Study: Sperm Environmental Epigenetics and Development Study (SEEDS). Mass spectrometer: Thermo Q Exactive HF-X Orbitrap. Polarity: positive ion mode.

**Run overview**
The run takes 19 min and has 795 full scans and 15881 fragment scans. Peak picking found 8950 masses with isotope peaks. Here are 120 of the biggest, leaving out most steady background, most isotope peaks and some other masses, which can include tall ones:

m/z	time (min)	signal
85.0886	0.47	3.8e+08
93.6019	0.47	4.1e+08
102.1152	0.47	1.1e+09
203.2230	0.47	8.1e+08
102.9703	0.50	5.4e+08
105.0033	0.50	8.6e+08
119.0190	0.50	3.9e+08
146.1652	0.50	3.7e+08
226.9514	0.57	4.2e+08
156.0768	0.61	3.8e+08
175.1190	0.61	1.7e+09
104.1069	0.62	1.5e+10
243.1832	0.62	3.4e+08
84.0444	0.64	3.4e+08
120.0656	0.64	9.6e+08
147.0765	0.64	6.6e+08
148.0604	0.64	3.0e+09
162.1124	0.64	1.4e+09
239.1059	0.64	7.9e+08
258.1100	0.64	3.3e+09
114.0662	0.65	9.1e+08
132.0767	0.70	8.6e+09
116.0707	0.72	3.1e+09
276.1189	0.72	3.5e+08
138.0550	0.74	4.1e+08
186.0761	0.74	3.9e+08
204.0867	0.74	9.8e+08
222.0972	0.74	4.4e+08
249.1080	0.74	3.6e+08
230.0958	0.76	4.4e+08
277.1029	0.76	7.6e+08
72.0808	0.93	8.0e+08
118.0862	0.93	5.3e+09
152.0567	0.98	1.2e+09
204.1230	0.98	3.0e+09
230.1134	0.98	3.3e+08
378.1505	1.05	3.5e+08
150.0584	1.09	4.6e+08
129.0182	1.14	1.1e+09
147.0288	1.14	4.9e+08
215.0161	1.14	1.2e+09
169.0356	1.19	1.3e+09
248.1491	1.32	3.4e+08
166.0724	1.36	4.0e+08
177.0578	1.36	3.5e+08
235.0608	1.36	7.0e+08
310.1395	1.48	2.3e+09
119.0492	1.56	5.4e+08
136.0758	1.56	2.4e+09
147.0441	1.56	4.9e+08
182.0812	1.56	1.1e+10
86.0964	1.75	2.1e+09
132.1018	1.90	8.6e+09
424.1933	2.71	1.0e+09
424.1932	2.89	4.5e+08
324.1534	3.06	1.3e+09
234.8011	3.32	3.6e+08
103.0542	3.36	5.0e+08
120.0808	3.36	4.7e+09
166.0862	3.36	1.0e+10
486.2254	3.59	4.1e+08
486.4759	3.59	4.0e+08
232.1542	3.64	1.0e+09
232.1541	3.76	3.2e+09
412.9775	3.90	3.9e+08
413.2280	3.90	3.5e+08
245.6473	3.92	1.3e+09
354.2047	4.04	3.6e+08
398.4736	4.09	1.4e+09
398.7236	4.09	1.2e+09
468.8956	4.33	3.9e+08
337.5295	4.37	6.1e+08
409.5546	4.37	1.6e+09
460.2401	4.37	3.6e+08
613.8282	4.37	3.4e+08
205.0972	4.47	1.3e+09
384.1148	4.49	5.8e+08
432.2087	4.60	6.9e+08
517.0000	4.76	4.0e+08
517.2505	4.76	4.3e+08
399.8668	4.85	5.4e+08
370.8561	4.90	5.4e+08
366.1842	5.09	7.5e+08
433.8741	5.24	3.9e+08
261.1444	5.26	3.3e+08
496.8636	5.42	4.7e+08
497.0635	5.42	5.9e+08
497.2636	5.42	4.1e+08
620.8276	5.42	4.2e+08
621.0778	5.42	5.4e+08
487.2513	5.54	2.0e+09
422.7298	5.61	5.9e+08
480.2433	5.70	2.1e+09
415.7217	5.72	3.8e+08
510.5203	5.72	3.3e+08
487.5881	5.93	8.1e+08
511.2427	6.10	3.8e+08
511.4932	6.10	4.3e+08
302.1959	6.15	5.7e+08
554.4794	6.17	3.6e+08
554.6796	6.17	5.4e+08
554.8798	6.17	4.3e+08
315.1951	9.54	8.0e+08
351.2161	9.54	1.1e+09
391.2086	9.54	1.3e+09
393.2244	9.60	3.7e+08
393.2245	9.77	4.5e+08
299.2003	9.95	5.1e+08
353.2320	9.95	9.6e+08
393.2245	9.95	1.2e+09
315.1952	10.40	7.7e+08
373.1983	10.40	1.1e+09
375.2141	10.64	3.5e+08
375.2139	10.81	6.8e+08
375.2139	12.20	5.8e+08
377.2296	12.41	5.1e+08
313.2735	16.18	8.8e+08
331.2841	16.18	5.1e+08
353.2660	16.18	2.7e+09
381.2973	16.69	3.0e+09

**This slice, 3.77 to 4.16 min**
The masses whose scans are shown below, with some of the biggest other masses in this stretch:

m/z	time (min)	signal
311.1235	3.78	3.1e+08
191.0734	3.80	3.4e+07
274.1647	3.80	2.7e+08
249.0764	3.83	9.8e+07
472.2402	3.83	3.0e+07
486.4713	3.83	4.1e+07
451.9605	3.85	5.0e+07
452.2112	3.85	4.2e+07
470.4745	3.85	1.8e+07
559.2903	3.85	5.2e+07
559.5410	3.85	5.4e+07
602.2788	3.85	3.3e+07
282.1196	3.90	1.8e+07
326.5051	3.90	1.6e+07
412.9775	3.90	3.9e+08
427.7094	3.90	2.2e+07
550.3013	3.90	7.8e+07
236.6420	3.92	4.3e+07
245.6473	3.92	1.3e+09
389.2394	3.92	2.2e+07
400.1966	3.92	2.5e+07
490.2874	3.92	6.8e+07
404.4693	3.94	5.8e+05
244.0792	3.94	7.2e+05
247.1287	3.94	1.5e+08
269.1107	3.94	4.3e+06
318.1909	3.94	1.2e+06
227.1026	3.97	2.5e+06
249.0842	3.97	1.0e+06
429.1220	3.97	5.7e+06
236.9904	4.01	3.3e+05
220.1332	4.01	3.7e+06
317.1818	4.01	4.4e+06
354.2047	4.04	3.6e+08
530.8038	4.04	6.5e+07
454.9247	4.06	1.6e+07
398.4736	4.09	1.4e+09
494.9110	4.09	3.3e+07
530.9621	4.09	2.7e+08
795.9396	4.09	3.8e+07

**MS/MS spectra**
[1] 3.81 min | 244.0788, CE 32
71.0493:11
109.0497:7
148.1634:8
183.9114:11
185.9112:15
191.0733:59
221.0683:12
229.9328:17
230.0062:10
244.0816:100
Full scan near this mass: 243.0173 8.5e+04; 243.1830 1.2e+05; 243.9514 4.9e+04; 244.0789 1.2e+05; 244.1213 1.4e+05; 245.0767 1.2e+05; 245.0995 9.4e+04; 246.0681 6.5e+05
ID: Low-mass fragments fit 71.0493 C4H7O+. Candidate ion formulas, none certain: C14H14NOS+ 0.51. Top candidate: [M+H]+ of C14H13NOS. The spectrum may be mixed.

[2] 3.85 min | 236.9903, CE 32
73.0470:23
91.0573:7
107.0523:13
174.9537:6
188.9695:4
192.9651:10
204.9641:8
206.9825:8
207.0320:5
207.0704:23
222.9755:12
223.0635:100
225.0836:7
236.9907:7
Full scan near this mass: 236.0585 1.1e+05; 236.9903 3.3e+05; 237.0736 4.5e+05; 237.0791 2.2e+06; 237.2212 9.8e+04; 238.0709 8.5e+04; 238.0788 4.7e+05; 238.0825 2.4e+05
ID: Likely siloxane background ion. The spectrum may be mixed.

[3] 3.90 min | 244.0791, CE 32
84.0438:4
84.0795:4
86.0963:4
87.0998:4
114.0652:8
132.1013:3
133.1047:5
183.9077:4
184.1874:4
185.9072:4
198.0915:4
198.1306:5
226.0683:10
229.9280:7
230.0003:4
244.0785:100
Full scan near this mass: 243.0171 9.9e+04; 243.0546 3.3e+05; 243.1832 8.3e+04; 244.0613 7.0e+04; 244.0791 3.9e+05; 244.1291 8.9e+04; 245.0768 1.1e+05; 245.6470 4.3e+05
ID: Composition C8H15NNaO6+; not identified further. This scan alone may not settle the call.

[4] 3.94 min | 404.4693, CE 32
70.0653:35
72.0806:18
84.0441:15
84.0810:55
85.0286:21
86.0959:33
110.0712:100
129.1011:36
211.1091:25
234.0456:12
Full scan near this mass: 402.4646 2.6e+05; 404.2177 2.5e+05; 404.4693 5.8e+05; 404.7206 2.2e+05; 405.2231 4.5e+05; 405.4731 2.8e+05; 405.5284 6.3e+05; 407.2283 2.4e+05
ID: Low-mass fragments fit 110.0712 C5H8N3+, 86.0959 C5H12N+, 85.0286 C4H5O2+, 84.0810 C5H10N+, 84.0441 C4H6NO+, 72.0806 C4H10N+, 70.0653 C4H8N+. Commonly read as 110.0712 (histidine immonium), 86.0959 (leucine or isoleucine immonium), 84.0810 (lysine or pipecolate immonium), though other structures fit.

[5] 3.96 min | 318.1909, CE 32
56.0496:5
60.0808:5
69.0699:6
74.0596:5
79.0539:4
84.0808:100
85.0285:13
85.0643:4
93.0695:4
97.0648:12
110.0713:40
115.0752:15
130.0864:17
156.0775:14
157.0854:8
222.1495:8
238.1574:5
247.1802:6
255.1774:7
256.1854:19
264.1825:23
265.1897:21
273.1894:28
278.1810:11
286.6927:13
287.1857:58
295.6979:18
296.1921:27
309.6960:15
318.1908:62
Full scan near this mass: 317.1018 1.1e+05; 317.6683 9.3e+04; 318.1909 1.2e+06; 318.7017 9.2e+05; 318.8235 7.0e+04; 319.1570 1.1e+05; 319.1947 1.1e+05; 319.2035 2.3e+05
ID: Composition C15H28NO6+; not identified further. This scan alone may not settle the call.

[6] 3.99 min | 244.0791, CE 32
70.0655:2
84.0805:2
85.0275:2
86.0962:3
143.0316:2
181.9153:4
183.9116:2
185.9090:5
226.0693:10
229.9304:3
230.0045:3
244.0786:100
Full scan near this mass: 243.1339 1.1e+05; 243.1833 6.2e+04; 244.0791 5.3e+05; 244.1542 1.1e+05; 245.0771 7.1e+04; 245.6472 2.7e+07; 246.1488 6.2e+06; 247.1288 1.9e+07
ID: C8H15NNaO6+; most likely C8H15NO6 as [M+Na]+. No structure assigned.
Possible structures for C8H15NO6 [M+Na]+ (probability): N-Acetyl-D-Mannosamine, CC(=O)NC(C=O)C(O)C(O)C(O)CO 0.14; N-acetylglucosamine, CC(=O)NC1C(O)OC(CO)C(O)C1O 0.06; none of these 0.80
Fragment ions: 70.0655 C4H8N+; 84.0805 C5H10N+; 85.0275 C4H5O2+; 86.0962 C5H12N+; 143.0316 C4H8NaO4+; 226.0693 C8H13NNaO5+ loss of H2O; 244.0786 precursor

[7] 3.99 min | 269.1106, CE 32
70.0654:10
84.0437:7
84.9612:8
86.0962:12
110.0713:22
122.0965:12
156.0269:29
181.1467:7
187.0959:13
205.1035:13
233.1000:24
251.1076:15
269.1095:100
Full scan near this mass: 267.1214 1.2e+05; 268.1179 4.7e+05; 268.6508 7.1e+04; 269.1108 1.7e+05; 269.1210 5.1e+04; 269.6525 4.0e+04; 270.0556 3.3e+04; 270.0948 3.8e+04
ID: Composition C10H18N2NaO5+; not identified further. This scan alone may not settle the call.

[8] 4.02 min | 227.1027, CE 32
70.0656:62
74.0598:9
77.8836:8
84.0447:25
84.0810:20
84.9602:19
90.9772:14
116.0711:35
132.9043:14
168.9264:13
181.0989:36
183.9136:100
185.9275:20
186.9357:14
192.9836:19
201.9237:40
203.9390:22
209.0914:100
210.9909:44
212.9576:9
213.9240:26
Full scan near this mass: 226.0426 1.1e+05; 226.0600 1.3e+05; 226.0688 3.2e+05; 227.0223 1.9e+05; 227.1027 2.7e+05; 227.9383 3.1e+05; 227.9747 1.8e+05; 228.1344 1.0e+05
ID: Best ion formula, uncertain: C10H15N2O4+. The spectrum may be mixed.

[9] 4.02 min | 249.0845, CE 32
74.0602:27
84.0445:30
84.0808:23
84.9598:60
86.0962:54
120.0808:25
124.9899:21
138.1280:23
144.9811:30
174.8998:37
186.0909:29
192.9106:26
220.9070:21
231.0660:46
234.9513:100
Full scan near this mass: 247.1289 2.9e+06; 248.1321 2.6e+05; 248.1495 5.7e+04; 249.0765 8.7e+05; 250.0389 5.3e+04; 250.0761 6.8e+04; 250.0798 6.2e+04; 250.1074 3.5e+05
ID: Low-mass fragments fit 120.0808 C8H10N+, 86.0962 C5H12N+, 84.0808 C5H10N+, 84.0445 C4H6NO+, 74.0602 C3H8NO+. Commonly read as 120.0808 (phenylalanine immonium), 86.0962 (leucine or isoleucine immonium), 84.0808 (lysine or pipecolate immonium), though other structures fit. The spectrum may be mixed.

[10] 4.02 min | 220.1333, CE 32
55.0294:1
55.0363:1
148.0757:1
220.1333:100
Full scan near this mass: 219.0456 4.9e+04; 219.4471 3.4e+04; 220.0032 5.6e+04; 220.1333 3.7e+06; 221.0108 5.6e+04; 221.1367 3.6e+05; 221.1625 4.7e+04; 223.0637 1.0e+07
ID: Best ion formula, uncertain: C13H18NO2+.

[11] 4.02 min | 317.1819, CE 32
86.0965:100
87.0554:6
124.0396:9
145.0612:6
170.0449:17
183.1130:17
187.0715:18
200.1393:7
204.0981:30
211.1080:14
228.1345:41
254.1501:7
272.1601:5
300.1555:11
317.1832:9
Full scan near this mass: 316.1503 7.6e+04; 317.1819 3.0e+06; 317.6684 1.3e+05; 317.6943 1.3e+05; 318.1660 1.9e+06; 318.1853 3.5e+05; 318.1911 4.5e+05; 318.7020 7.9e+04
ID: Tentatively Leu-Asn-Ala, CC(C)CC(N)C(=O)NC(CC(N)=O)C(=O)NC(C)C(=O)O or a related isomer (C13H24N4O5, [M+H]+).
Possible structures for C13H24N4O5 [M+H]+ (probability): Leu-Asn-Ala, CC(C)CC(N)C(=O)NC(CC(N)=O)C(=O)NC(C)C(=O)O 0.20; Ile-Asn-Ala, CCC(C)C(N)C(=O)NC(CC(N)=O)C(=O)NC(C)C(=O)O 0.13; none of these 0.67
Fragment ions: 86.0965 C5H12N+; 87.0554 C3H7N2O+; 124.0396 C6H6NO2+; 145.0612 C5H9N2O3+; 170.0449 C7H8NO4+; 183.1130 C9H15N2O2+; 187.0715 C7H11N2O4+; 200.1393 C9H18N3O2+; 204.0981 C7H14N3O4+; 211.1080 C10H15N2O3+; 228.1345 C10H18N3O3+ loss of C3H7NO2; 254.1501 C12H20N3O3+ loss of CH5NO2; 272.1601 C12H22N3O4+ loss of CH3NO; 300.1555 C13H22N3O5+ loss of NH3; 317.1832 precursor

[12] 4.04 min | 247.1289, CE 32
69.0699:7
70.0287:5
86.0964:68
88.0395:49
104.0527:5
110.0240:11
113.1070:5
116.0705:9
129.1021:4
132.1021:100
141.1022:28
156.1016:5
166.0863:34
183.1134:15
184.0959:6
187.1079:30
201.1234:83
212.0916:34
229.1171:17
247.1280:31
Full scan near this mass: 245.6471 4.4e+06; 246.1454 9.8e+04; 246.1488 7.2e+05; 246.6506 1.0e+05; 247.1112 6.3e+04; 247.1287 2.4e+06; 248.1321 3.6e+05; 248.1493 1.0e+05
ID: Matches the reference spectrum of aspartylleucine. Formula C10H18N2O5, ion [M+H]+, structure CC(C)CC(NC(=O)C(N)CC(=O)O)C(=O)O. A positional isomer or stereoisomer could give the same spectrum.
Fragment ions: 69.0699 C5H9+; 70.0287 C3H4NO+; 86.0964 C5H12N+; 88.0395 C3H6NO2+; 110.0240 C5H4NO2+; 113.1070 C6H13N2+; 116.0705 C5H10NO2+; 129.1021 C6H13N2O+; 132.1021 C6H14NO2+; 141.1022 C7H13N2O+; 156.1016 C8H14NO2+ loss of C2H5NO3; 166.0863 C9H12NO2+; 183.1134 C9H15N2O2+ loss of CH2O2 + H2O; 184.0959 C9H14NO3+ loss of CH5NO2; 187.1079 C8H15N2O3+ loss of C2H4O2; 201.1234 C9H17N2O3+ loss of CH2O2; 212.0916 C10H14NO4+ loss of H2O + NH3; 247.1280 precursor

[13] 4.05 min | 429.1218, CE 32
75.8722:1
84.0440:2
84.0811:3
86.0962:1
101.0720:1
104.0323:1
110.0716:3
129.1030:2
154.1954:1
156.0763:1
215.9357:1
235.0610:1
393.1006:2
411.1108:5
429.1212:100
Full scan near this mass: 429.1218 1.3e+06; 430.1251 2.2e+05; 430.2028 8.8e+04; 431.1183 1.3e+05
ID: Neutral losses: H2O to 411.1108, 2 H2O to 393.1006. Low-mass fragments fit 156.0763 C6H10N3O2+, 110.0716 C5H8N3+, 86.0962 C5H12N+, 84.0811 C5H10N+, 84.0440 C4H6NO+. Commonly read as 110.0716 (histidine immonium), 86.0962 (leucine or isoleucine immonium), 84.0811 (lysine or pipecolate immonium), though other structures fit.

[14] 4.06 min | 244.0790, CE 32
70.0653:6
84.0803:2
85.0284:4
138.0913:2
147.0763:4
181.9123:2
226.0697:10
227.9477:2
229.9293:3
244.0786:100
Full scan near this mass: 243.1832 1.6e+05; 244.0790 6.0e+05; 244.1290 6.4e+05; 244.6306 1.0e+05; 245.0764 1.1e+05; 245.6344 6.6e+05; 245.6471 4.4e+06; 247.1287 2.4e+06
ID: C8H15NNaO6+; most likely C8H15NO6 as [M+Na]+. No structure assigned. The spectrum may be mixed.

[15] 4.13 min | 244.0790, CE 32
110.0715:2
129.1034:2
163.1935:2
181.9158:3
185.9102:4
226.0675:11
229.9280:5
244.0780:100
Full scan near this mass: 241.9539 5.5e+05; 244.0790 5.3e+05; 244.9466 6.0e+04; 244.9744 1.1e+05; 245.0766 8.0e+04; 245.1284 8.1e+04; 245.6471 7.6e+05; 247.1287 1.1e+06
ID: Composition C8H15NNaO6+; not identified further. This scan alone may not settle the call.

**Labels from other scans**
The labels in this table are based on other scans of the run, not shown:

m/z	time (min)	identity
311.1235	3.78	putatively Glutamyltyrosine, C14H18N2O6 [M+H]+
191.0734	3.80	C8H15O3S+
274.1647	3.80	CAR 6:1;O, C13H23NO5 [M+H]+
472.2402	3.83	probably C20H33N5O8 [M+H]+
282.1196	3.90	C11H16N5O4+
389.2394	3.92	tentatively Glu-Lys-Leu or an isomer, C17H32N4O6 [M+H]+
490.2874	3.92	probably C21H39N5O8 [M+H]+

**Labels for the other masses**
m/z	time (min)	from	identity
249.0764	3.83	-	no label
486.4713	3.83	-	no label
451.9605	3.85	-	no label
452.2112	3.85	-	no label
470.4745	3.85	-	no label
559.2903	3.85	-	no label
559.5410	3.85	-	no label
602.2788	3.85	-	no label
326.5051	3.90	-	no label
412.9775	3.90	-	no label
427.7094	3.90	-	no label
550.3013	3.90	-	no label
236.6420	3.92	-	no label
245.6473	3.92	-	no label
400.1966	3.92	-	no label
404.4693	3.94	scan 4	no label
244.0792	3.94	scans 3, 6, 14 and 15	probably C8H15NO6 [M+Na]+
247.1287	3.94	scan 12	putatively aspartylleucine or an isomer, C10H18N2O5 [M+H]+
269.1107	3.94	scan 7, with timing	probably [M+Na]+ of the molecule that gives 247.1287 (putatively aspartylleucine or an isomer)
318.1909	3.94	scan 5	probably C15H28NO6+
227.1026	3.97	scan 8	tentatively C10H15N2O4+ (the spectrum may be mixed)
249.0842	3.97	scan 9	no label
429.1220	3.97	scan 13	no label
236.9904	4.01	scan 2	probably a siloxane background ion
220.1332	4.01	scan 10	tentatively C13H18NO2+
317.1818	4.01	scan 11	tentatively Leu-Asn-Ala or an isomer, C13H24N4O5 [M+H]+
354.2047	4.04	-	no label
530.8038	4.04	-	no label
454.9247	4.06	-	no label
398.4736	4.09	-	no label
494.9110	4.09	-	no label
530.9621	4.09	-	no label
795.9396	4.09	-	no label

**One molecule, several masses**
- At 3.94 min, 2 masses probably come from one molecule, putatively aspartylleucine or an isomer (C10H18N2O5): 247.1287 [M+H]+ and 269.1107 [M+Na]+.